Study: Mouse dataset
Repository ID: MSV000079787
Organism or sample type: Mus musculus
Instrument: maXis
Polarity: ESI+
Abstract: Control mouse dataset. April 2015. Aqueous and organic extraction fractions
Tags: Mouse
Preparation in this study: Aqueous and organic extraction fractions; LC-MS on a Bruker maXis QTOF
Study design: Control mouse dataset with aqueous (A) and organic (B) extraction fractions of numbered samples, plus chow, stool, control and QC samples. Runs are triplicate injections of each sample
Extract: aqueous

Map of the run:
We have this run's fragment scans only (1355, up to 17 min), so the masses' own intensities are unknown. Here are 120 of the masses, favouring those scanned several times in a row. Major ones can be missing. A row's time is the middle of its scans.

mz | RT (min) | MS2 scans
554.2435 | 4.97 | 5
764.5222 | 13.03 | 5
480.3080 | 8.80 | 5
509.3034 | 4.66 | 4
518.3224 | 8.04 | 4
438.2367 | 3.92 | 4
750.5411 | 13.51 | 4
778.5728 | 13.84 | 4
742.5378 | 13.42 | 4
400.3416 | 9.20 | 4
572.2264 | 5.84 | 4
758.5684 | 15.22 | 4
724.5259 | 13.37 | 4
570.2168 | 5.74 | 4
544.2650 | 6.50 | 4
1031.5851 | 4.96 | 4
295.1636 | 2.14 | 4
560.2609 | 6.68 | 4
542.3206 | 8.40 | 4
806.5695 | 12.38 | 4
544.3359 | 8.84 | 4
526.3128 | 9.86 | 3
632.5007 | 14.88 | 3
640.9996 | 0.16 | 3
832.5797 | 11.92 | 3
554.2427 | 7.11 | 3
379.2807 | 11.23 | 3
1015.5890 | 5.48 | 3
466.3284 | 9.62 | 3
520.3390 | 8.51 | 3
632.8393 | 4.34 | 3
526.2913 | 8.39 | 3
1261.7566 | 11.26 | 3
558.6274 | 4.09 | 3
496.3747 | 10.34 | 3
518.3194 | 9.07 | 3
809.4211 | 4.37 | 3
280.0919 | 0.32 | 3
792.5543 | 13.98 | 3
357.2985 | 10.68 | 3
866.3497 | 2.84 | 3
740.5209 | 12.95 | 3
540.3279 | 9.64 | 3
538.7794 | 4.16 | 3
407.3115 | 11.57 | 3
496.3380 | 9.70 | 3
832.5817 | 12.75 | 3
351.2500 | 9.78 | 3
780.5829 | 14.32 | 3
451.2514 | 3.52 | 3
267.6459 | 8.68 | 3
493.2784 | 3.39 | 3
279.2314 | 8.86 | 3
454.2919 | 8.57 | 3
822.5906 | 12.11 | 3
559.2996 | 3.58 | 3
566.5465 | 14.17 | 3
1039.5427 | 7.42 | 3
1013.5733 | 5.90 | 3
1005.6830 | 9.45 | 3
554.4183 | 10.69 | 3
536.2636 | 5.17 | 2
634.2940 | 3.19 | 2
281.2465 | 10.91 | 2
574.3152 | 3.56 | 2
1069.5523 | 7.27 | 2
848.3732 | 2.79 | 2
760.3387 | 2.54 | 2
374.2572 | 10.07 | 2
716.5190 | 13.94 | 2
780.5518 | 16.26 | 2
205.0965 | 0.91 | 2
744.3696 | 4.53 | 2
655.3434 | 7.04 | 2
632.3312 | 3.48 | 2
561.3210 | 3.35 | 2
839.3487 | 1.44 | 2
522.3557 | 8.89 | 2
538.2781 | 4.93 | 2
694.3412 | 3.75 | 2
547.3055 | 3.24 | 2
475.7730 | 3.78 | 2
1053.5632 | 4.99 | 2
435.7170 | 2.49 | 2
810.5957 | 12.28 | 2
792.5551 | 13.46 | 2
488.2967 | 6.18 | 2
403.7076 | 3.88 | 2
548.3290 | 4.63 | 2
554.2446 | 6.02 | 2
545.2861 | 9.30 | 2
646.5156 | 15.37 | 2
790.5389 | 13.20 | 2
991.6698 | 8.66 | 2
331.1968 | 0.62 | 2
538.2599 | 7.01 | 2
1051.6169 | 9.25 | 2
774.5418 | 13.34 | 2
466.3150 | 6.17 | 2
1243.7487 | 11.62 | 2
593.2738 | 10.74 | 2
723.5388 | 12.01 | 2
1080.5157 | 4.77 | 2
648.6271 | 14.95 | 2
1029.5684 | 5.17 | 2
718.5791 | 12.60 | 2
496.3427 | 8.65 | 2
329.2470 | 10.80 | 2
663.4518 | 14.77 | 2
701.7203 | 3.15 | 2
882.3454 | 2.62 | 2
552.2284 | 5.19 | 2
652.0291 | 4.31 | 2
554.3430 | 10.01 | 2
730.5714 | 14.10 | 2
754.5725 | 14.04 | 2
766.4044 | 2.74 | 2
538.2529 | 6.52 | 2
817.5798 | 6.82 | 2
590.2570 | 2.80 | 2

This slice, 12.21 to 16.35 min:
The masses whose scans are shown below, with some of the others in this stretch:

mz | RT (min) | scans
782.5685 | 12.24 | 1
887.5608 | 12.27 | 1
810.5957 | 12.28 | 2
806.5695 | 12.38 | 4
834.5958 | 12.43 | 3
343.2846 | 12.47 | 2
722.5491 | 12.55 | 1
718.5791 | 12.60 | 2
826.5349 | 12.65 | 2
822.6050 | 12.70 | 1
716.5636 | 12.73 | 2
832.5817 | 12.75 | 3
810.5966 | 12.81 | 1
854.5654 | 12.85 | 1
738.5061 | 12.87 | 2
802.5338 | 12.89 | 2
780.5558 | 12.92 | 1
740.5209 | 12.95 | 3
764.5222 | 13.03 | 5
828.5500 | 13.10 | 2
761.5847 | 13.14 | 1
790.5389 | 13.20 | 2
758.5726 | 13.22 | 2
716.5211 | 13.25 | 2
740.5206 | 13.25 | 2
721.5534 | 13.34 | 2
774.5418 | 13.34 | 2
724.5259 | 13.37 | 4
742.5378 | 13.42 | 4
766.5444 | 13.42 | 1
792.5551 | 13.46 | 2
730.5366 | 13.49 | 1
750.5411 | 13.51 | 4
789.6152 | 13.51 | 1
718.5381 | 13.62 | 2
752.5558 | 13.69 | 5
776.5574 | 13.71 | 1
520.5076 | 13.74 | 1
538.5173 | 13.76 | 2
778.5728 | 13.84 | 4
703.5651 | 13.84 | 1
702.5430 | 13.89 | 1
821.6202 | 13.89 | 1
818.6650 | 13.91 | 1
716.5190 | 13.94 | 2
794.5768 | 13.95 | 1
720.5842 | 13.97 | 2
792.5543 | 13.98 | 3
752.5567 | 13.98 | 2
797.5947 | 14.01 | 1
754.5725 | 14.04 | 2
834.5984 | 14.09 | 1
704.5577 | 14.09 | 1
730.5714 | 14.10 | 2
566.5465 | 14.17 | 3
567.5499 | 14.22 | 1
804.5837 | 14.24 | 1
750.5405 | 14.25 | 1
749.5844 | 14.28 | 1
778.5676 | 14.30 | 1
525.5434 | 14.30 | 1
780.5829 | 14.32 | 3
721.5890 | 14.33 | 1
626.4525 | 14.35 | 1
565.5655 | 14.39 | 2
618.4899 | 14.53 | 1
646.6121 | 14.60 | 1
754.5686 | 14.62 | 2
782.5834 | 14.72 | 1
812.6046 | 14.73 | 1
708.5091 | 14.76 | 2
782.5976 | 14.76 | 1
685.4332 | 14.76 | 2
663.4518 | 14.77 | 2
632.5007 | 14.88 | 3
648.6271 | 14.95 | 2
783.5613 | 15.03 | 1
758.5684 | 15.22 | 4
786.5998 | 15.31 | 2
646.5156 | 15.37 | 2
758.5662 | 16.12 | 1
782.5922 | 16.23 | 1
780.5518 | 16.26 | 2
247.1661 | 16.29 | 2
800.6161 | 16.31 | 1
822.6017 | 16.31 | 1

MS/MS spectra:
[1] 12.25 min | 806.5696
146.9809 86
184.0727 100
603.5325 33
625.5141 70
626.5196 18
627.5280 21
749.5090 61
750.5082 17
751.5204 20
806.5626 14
Tentatively the lipid PC 38:6 (C46H80NO8P, [M+H]+). Estimated probability 0.61.
Annotated peaks:
- 184.0727 = C5H15NO4P+
- 603.5325 = C39H71O4+
- 749.5090 = C43H74O8P+ (C3H7N lost)
- 750.5082 = C42H73NO8P+ (C4H8 lost)
- 751.5204 = C43H76O8P+ (C3H5N lost)

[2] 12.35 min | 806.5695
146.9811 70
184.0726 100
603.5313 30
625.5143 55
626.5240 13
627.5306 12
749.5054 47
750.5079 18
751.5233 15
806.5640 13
Tentatively the lipid PC 38:6 (C46H80NO8P, [M+H]+). Estimated probability 0.61.
Annotated peaks:
- 184.0726 = C5H15NO4P+
- 603.5313 = C39H71O4+
- 627.5306 = C41H71O4+
- 749.5054 = C43H74O8P+ (C3H7N lost)
- 751.5233 = C43H76O8P+ (C3H5N lost)
- 806.5640 = C46H81NO8P+ (precursor)

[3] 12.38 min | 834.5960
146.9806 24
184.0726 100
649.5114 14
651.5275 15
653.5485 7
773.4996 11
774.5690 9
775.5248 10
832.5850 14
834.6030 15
Likely formula C48H84NO8P ([M+H]+, ion C48H85NO8P+). Estimated probability 0.84. Likely class: Glycerophospholipids.
Annotated peaks:
- 184.0726 = C5H15NO4P+
- 775.5248 = C45H76O8P+ (C3H9N lost)
- 834.6030 = C48H85NO8P+ (precursor)

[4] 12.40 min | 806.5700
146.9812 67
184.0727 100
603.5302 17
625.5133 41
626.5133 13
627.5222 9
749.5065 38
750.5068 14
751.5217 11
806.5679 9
Tentatively the lipid PC 38:6 (C46H80NO8P, [M+H]+). Estimated probability 0.61.
Annotated peaks:
- 184.0727 = C5H15NO4P+
- 603.5302 = C39H71O4+
- 749.5065 = C43H74O8P+ (C3H7N lost)
- 750.5068 = C42H73NO8P+ (C4H8 lost)
- 751.5217 = C43H76O8P+ (C3H5N lost)
- 806.5679 = C46H81NO8P+ (precursor)

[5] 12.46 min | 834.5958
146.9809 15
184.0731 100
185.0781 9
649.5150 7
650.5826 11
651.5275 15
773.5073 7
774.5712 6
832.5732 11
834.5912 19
Likely formula C48H84NO8P ([M+H]+, ion C48H85NO8P+). Estimated probability 0.71. Likely class: Glycerophospholipids.
Annotated peaks:
- 184.0731 = C5H15NO4P+
- 774.5712 = C46H81NO6P+ (C2H4O2 lost)
- 834.5912 = C48H85NO8P+ (precursor)

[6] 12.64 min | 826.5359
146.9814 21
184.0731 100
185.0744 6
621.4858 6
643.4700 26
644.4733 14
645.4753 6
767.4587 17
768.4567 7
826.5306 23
Likely the lipid PC 40:10 (C48H76NO8P, [M+H]+). This scan alone may not settle the call. Estimated probability 0.72.
Annotated peaks:
- 184.0731 = C5H15NO4P+
- 767.4587 = C45H68O8P+ (C3H9N lost)
- 768.4567 = C44H67NO8P+ (C4H10 lost)
- 826.5306 = C48H77NO8P+ (precursor)

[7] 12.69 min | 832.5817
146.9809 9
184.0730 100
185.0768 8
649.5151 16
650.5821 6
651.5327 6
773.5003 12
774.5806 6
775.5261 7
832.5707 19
Best ion formula, uncertain: C46H84NNaO8P+. Estimated probability 0.61. Likely class: Glycerophospholipids.
Annotated peaks:
- 146.9809 = C2H5NaO4P+
- 773.5003 = C43H75NaO8P+ (C3H9N lost)
- 775.5261 = C43H77NaO8P+ (C3H7N lost)
- 832.5707 = C46H84NNaO8P+ (precursor)

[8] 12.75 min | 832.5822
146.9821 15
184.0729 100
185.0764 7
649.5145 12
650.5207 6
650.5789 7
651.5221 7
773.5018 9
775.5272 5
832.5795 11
Best ion formula, uncertain: C46H84NNaO8P+. Estimated probability 0.61. Likely class: Glycerophospholipids.
Annotated peaks:
- 146.9821 = C2H5NaO4P+
- 773.5018 = C43H75NaO8P+ (C3H9N lost)
- 775.5272 = C43H77NaO8P+ (C3H7N lost)
- 832.5795 = C46H84NNaO8P+ (precursor)

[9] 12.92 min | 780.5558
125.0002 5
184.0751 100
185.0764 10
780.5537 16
Likely formula C44H78NO8P ([M+H]+, ion C44H79NO8P+). Estimated probability 0.99. Likely class: Glycerophospholipids.
Annotated peaks:
- 125.0002 = C2H6O4P+
- 184.0751 = C12H10NO+
- 780.5537 = C44H79NO8P+ (precursor)

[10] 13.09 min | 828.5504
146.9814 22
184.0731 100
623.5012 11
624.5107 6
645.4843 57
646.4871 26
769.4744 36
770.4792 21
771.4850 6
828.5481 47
Best ion formula, uncertain: C46H80NNaO8P+. Estimated probability 0.89. Likely class: Glycerophospholipids.
Annotated peaks:
- 146.9814 = C2H5NaO4P+
- 769.4744 = C43H71NaO8P+ (C3H9N lost)
- 770.4792 = C43H72NaO8P+•
- 828.5481 = C46H80NNaO8P+ (precursor)

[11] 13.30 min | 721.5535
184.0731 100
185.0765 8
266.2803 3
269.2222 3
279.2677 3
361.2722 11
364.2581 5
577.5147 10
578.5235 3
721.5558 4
Best ion formula, uncertain: C39H79NO8P+. What was isolated is the M+1 isotope of that ion. Estimated probability 0.53.

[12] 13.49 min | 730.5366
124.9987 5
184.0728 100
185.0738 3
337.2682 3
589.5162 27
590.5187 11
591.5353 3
Ion formula C40H77NO8P+; adduct and structure open. Estimated probability 0.99. Likely class: Glycerophospholipids.
Annotated peaks:
- 124.9987 = C2H6O4P+
- 184.0728 = C5H15NO4P+
- 589.5162 = C38H69O4+

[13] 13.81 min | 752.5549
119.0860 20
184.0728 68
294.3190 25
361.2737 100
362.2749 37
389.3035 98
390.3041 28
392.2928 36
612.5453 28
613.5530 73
Ion formula C43H79NO7P+; adduct and structure open. Estimated probability 0.99. Likely class: Glycerophospholipids.
Annotated peaks:
- 119.0860 = C9H11+
- 184.0728 = C5H15NO4P+
- 361.2737 = C23H37O3+
- 389.3035 = C25H41O3+
- 612.5453 = C37H75NO3P+
- 613.5530 = C41H73O3+

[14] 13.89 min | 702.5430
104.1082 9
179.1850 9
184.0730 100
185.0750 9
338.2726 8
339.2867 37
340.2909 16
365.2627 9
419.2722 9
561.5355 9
Best ion formula, uncertain: C39H77NO7P+. Estimated probability 0.76. Likely class: Glycerophospholipids.
Annotated peaks:
- 184.0730 = C5H15NO4P+
- 339.2867 = C21H39O3+
- 561.5355 = C34H74O3P+

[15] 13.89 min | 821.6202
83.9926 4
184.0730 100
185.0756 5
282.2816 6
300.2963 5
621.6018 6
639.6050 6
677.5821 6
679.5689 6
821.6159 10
Tentatively the lipid PC O-40:6 (C48H86NO7P, [M+H]+). What was isolated is the M+1 isotope of that ion. Estimated probability 0.66.

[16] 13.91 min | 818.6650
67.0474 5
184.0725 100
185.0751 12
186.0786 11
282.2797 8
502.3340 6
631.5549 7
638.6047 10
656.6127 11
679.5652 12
phosphatidylcholine; PC 38:0; C46H92NO8P; [M+H]+. Only the total of carbons and double bonds is known.
Annotated peaks:
- 184.0725 = C5H15NO4P+
- 282.2797 = C18H36NO+
- 638.6047 = C40H80NO4+
- 656.6127 = C40H82NO5+
- 679.5652 = C38H80O7P+

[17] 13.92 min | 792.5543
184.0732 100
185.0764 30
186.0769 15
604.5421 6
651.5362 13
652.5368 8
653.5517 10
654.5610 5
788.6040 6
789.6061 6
Ion formula C45H79NO8P+; adduct and structure open. Estimated probability 0.91. Likely class: Glycerophospholipids. This scan alone may not settle the call.
Annotated peaks:
- 184.0732 = C5H15NO4P+
- 651.5362 = C43H71O4+
- 653.5517 = C43H73O4+

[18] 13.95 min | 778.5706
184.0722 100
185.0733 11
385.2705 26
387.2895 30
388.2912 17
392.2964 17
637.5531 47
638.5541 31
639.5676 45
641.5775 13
Best ion formula, uncertain: C45H81NO7P+. Estimated probability 0.86. Likely class: Glycerophospholipids.
Annotated peaks:
- 184.0722 = C5H15NO4P+
- 387.2895 = C25H39O3+
- 637.5531 = C43H73O3+
- 639.5676 = C43H75O3+

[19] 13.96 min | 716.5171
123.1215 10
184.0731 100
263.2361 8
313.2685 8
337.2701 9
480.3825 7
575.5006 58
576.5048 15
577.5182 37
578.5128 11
Ion formula C39H75NO8P+; adduct and structure open. Estimated probability 1.00. Likely class: Glycerophospholipids.
Annotated peaks:
- 184.0731 = C5H15NO4P+
- 263.2361 = C18H31O+
- 337.2701 = C21H37O3+
- 480.3825 = C25H55NO5P+
- 575.5006 = C37H67O4+
- 577.5182 = C37H69O4+
- 578.5128 = C36H68NO4+

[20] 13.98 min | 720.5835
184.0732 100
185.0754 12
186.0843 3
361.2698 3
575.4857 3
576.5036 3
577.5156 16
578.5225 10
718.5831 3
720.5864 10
Tentatively the lipid PC O-32:0 (C40H82NO7P, [M+H]+). Estimated probability 0.56.
Annotated peaks:
- 184.0732 = C5H15NO4P+
- 577.5156 = C37H69O4+
- 578.5225 = C33H73NO4P+

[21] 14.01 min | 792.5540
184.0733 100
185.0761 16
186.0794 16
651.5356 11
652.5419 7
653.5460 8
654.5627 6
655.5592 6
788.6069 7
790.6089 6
Ion formula C45H79NO8P+; adduct and structure open. Estimated probability 0.93. Likely class: Glycerophospholipids. This scan alone may not settle the call.
Annotated peaks:
- 184.0733 = C5H15NO4P+
- 651.5356 = C43H71O4+
- 652.5419 = C39H75NO4P+
- 653.5460 = C43H73O4+

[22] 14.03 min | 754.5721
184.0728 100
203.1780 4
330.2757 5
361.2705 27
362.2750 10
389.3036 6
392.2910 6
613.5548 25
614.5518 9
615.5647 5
Ion formula C43H81NO7P+; adduct and structure open. Estimated probability 0.92. Likely class: Glycerophospholipids.
Annotated peaks:
- 184.0728 = C5H15NO4P+
- 361.2705 = C23H37O3+
- 389.3036 = C25H41O3+
- 613.5548 = C41H73O3+

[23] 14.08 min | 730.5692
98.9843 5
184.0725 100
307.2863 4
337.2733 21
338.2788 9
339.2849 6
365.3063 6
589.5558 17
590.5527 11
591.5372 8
Best ion formula, uncertain: C41H81NO7P+. Estimated probability 0.76. Likely class: Glycerophospholipids.
Annotated peaks:
- 98.9843 = H4O4P+
- 184.0725 = C5H15NO4P+
- 337.2733 = C21H37O3+
- 589.5558 = C39H73O3+

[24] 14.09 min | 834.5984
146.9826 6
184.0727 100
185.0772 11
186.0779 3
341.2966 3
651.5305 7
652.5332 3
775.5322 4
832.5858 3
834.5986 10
Likely formula C48H84NO8P ([M+H]+, ion C48H85NO8P+). Estimated probability 0.99. Likely class: Glycerophospholipids.
Annotated peaks:
- 146.9826 = C4H4O4P+
- 184.0727 = C5H15NO4P+
- 834.5986 = C48H85NO8P+ (precursor)

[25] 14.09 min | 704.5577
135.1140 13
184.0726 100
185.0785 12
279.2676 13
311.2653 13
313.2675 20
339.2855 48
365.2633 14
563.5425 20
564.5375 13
Best ion formula, uncertain: C39H79NO7P+. Estimated probability 0.82. Likely class: Glycerophospholipids. This scan alone may not settle the call.
Annotated peaks:
- 184.0726 = C5H15NO4P+
- 279.2676 = C19H35O+
- 339.2855 = C21H39O3+

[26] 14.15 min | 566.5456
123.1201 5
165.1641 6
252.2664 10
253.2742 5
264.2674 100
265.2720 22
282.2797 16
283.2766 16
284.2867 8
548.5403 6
Level 3: Cer 18:1;O2/18:0 | C36H71NO3 | [M+H]+. Double-bond positions are not determined.
Annotated peaks:
- 165.1641 = C12H21+
- 252.2664 = C17H34N+
- 264.2674 = C18H34N+
- 282.2797 = C18H36NO+
- 548.5403 = C36H70NO2+ (H2O lost)

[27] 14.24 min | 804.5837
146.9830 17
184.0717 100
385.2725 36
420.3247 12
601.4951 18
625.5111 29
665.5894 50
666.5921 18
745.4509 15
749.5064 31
Best ion formula, uncertain: C47H83NO7P+. This scan alone may not settle the call. Estimated probability 0.77.
Annotated peaks:
- 146.9830 = C4H4O4P+
- 184.0717 = C5H15NO4P+
- 601.4951 = C35H70O5P+

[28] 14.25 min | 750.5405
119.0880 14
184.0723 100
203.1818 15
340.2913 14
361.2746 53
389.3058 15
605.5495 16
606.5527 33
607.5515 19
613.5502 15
Best ion formula, uncertain: C43H77NO7P+. Estimated probability 0.76. Likely class: Glycerophospholipids.
Annotated peaks:
- 184.0723 = C5H15NO4P+
- 605.5495 = C39H73O4+
- 613.5502 = C41H73O3+

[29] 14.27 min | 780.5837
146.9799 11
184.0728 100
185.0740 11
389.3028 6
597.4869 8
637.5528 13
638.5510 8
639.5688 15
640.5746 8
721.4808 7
Best ion formula, uncertain: C45H83NO7P+. Estimated probability 0.76.
Annotated peaks:
- 184.0728 = C5H15NO4P+
- 389.3028 = C25H41O3+
- 638.5510 = C42H72NO3+
- 639.5688 = C43H75O3+
- 640.5746 = C39H79NO3P+

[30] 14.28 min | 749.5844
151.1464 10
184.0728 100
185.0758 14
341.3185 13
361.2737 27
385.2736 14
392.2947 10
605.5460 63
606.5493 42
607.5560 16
No annotation.

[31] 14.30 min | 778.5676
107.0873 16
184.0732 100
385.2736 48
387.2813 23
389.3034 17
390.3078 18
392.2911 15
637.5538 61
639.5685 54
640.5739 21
Best ion formula, uncertain: C45H81NO7P+. This scan alone may not settle the call. Estimated probability 0.69.
Annotated peaks:
- 184.0732 = C5H15NO4P+
- 385.2736 = C25H37O3+
- 389.3034 = C25H41O3+
- 637.5538 = C43H73O3+
- 639.5685 = C43H75O3+

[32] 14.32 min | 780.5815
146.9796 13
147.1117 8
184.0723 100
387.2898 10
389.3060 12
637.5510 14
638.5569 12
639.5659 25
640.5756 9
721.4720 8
Best ion formula, uncertain: C45H83NO7P+. This scan alone may not settle the call. Estimated probability 0.70.
Annotated peaks:
- 184.0723 = C5H15NO4P+
- 638.5569 = C39H77NO3P+
- 639.5659 = C43H75O3+
- 640.5756 = C39H79NO3P+

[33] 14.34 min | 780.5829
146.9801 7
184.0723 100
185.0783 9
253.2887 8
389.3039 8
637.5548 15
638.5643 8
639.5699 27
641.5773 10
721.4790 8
Best ion formula, uncertain: C45H83NO7P+. This scan alone may not settle the call. Estimated probability 0.67.
Annotated peaks:
- 184.0723 = C5H15NO4P+
- 253.2887 = C18H37+
- 389.3039 = C25H41O3+
- 639.5699 = C43H75O3+

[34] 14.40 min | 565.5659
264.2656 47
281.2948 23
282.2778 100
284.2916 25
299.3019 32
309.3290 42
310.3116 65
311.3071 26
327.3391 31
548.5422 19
Ion formula C36H73N2O2+; adduct and structure open. This scan alone may not settle the call.

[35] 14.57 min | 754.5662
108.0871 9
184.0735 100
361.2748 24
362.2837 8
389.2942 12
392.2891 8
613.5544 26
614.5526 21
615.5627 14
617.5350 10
Not annotated.

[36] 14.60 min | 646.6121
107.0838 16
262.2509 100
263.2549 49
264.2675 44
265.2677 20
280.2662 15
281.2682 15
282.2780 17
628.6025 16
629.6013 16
Level 3: Cer 42:3;O2 | C42H79NO3 | [M+H]+. Only the total of carbons and double bonds is known.
Annotated peaks:
- 262.2509 = C18H32N+
- 264.2675 = C18H34N+
- 282.2780 = C18H36NO+
- 628.6025 = C42H78NO2+ (H2O lost)

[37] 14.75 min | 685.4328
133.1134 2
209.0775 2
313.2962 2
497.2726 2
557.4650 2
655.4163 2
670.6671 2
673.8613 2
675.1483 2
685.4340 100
Ion formula C42H63NaO4P+; adduct and structure open. Another ion of the same compound would help confirm this.

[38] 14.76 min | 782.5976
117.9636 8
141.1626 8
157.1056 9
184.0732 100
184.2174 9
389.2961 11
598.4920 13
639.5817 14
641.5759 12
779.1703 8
Precursor loses C2H8NO4P to 641.5759. Small ions: 141.1626 C10H21+.

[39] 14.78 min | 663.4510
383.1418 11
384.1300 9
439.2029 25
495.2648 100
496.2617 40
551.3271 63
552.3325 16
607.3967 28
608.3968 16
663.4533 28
Likely formula C42H63O4P ([M+H]+, ion C42H64O4P+). This scan alone may not settle the call. Estimated probability 0.82.
Annotated peaks:
- 383.1418 = C22H24O4P+
- 439.2029 = C26H32O4P+
- 495.2648 = C30H40O4P+
- 551.3271 = C34H48O4P+
- 608.3968 = C38H57O4P+•
- 663.4533 = C42H64O4P+ (precursor)
Chance of each structure for C42H63O4P [M+H]+:
- Tris(2,4-di-tert-butylphenyl)phosphate, CC(C)(C)c1ccc(OP(=O)(Oc2ccc(C(C)(C)C)cc2C(C)(C)C)Oc2ccc(C(C)(C)C)cc2C(C)(C)C)c(C(C)(C)C)c1, p=0.33
- tris(2,6-ditert-butylphenyl) phosphate, CC(C)(C)c1cccc(C(C)(C)C)c1OP(=O)(Oc1c(C(C)(C)C)cccc1C(C)(C)C)Oc1c(C(C)(C)C)cccc1C(C)(C)C, p=0.04
- tris(2,5-ditert-butylphenyl) phosphate, CC(C)(C)c1ccc(C(C)(C)C)c(OP(=O)(Oc2cc(C(C)(C)C)ccc2C(C)(C)C)Oc2cc(C(C)(C)C)ccc2C(C)(C)C)c1, p=0.03
- none of these, p=0.60

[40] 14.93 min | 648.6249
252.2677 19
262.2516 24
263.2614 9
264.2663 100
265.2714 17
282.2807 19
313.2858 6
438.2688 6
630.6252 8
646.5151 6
[M+H]+ of Cer 18:1;O2/24:1, C42H81NO3 (rule-based lipid annotation). Double-bond positions are not determined.
Annotated peaks:
- 252.2677 = C17H34N+
- 262.2516 = C18H32N+
- 264.2663 = C18H34N+
- 313.2858 = C23H37+

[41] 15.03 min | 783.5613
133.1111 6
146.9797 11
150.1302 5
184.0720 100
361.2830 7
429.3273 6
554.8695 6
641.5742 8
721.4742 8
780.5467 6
Best ion formula, uncertain: C43H80N2O8P+. Estimated probability 0.59.
Annotated peaks:
- 184.0720 = C5H15NO4P+

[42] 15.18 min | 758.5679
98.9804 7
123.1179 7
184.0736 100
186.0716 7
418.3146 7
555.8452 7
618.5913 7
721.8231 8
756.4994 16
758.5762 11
PC 34:2, C42H80NO8P, [M+H]+; phosphatidylcholine by its class-specific fragments. Sum composition; the individual chains are not resolved.

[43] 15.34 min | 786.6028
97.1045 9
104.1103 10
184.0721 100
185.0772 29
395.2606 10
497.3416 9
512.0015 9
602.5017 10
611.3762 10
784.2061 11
Best ion formula, uncertain: C44H85NO8P+. Estimated probability 0.80. Likely class: Glycerophospholipids.
Annotated peaks:
- 184.0721 = C5H15NO4P+

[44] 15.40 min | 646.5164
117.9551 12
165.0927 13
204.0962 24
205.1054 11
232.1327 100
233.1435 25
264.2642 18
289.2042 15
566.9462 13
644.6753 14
Best ion formula, uncertain: C36H73NO6P+.

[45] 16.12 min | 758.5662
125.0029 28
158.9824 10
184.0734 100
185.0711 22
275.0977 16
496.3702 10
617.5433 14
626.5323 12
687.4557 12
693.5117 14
Ion formula C42H81NO8P+; adduct and structure open. Estimated probability 0.94. Likely class: Glycerophospholipids.
Annotated peaks:
- 158.9824 = C5H4O4P+
- 184.0734 = C5H15NO4P+

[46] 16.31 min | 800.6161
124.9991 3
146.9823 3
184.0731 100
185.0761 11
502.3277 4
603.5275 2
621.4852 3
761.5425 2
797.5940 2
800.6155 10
Likely formula C45H86NO8P ([M+H]+, ion C45H87NO8P+). Estimated probability 0.98. Likely class: Glycerophospholipids.
Annotated peaks:
- 184.0731 = C5H15NO4P+
- 502.3277 = C26H49NO6P+
- 800.6155 = C45H87NO8P+ (precursor)

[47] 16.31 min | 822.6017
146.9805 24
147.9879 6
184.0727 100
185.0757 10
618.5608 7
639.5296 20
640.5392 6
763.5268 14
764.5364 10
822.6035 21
Comes out with scan 46, and together they fit one molecule, C45H86NO8P, as [M+H]+ there and [M+Na]+ here. That would make the ion C45H86NNaO8P+.
Annotated peaks:
- 146.9805 = C2H5NaO4P+
- 763.5268 = C42H77NaO8P+ (C3H9N lost)
- 822.6035 = C45H86NNaO8P+ (precursor)

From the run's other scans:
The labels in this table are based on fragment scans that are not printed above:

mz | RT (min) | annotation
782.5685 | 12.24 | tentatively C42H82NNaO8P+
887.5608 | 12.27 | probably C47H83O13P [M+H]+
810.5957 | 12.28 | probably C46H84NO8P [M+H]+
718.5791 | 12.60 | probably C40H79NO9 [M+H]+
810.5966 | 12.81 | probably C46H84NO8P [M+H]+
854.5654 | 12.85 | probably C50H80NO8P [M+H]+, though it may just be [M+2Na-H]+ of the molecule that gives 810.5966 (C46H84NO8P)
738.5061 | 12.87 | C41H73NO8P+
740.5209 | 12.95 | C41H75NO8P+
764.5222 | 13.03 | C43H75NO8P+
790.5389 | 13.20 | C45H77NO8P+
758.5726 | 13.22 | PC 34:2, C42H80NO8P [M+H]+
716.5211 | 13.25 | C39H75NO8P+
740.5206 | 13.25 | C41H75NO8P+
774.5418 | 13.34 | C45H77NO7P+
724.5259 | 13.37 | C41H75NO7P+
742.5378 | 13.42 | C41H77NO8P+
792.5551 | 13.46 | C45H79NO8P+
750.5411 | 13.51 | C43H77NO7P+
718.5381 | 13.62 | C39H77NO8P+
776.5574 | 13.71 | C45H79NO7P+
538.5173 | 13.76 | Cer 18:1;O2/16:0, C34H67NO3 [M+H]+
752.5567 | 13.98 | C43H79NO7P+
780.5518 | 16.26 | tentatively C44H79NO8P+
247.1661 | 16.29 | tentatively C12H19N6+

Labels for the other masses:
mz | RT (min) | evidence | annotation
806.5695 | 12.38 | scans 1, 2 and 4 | tentatively PC 38:6, C46H80NO8P [M+H]+
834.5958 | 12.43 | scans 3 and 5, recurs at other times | probably C48H84NO8P [M+H]+ (perhaps background, or a peak's tail)
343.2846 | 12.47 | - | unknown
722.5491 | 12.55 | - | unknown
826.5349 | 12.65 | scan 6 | likely PC 40:10, C48H76NO8P [M+H]+
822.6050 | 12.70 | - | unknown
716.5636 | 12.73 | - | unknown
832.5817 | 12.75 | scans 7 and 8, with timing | probably [M+Na]+ of the molecule that gives 810.5966 (C46H84NO8P)
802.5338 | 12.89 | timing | probably [M+Na]+ of the molecule that gives 780.5558 (C44H78NO8P)
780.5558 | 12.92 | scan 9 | probably C44H78NO8P [M+H]+
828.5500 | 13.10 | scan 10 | tentatively C46H80NNaO8P+
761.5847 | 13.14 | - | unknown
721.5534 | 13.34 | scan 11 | perhaps an isotope peak of C39H79NO8P+
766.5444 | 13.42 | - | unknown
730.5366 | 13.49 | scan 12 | C40H77NO8P+
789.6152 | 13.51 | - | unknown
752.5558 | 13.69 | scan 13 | C43H79NO7P+
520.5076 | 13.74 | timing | probably [M+H-H2O]+ of the molecule that gives 538.5173 (Cer 18:1;O2/16:0)
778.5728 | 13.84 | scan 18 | tentatively C45H81NO7P+
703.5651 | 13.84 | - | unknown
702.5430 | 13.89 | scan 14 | tentatively C39H77NO7P+
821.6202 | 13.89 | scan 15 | perhaps an isotope peak of C48H87NO7P+
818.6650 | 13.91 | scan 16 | PC 38:0, C46H92NO8P [M+H]+
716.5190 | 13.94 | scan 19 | C39H75NO8P+
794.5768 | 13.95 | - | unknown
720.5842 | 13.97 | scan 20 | tentatively PC O-32:0, C40H82NO7P [M+H]+
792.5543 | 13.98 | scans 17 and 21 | probably C45H79NO8P+
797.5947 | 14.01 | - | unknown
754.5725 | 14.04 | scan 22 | C43H81NO7P+
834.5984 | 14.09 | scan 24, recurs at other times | probably C48H84NO8P [M+H]+ (perhaps background, or a peak's tail)
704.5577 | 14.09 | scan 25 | tentatively C39H79NO7P+
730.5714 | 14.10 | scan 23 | tentatively C41H81NO7P+
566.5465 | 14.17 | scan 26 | Cer 18:1;O2/18:0, C36H71NO3 [M+H]+
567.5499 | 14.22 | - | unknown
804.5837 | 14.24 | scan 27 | tentatively C47H83NO7P+
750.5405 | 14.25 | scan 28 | tentatively C43H77NO7P+
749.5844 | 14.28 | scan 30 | unknown
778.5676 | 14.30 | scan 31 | tentatively C45H81NO7P+
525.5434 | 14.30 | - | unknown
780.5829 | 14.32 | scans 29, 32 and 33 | tentatively C45H83NO7P+
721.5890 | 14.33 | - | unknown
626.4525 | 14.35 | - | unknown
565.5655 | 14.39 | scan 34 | probably C36H73N2O2+
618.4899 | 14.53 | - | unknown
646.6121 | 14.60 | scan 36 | Cer 42:3;O2, C42H79NO3 [M+H]+
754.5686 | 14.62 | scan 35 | unknown
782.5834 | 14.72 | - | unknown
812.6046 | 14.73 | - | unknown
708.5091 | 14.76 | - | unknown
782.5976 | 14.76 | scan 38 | unknown
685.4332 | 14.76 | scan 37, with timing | probably [M+Na]+ of the molecule that gives 663.4518 (C42H63O4P)
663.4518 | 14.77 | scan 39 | probably C42H63O4P [M+H]+
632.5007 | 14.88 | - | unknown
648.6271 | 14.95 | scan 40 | Cer 18:1;O2/24:1, C42H81NO3 [M+H]+
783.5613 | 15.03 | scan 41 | tentatively C43H80N2O8P+
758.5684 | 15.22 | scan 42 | PC 34:2, C42H80NO8P [M+H]+
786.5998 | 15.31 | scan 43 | tentatively C44H85NO8P+
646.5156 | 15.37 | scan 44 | tentatively C36H73NO6P+
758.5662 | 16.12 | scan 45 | C42H81NO8P+
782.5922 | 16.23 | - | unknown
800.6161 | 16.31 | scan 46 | probably C45H86NO8P [M+H]+
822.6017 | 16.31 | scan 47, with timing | probably [M+Na]+ of the molecule that gives 800.6161 (C45H86NO8P)

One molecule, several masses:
- At 12.81 min, 2 masses probably come from one molecule, C46H84NO8P: 810.5966 [M+H]+ and 832.5817 [M+Na]+.
- At 12.92 min, 2 masses probably come from one molecule, C44H78NO8P: 780.5558 [M+H]+ and 802.5338 [M+Na]+.
- At 13.76 min, 2 masses probably come from one molecule, Cer 18:1;O2/16:0 (C34H67NO3): 538.5173 [M+H]+ and 520.5076 [M+H-H2O]+.
- At 14.77 min, 2 masses probably come from one molecule, C42H63O4P: 663.4518 [M+H]+ and 685.4332 [M+Na]+.
- At 16.31 min, 2 masses probably come from one molecule, C45H86NO8P: 800.6161 [M+H]+ and 822.6017 [M+Na]+.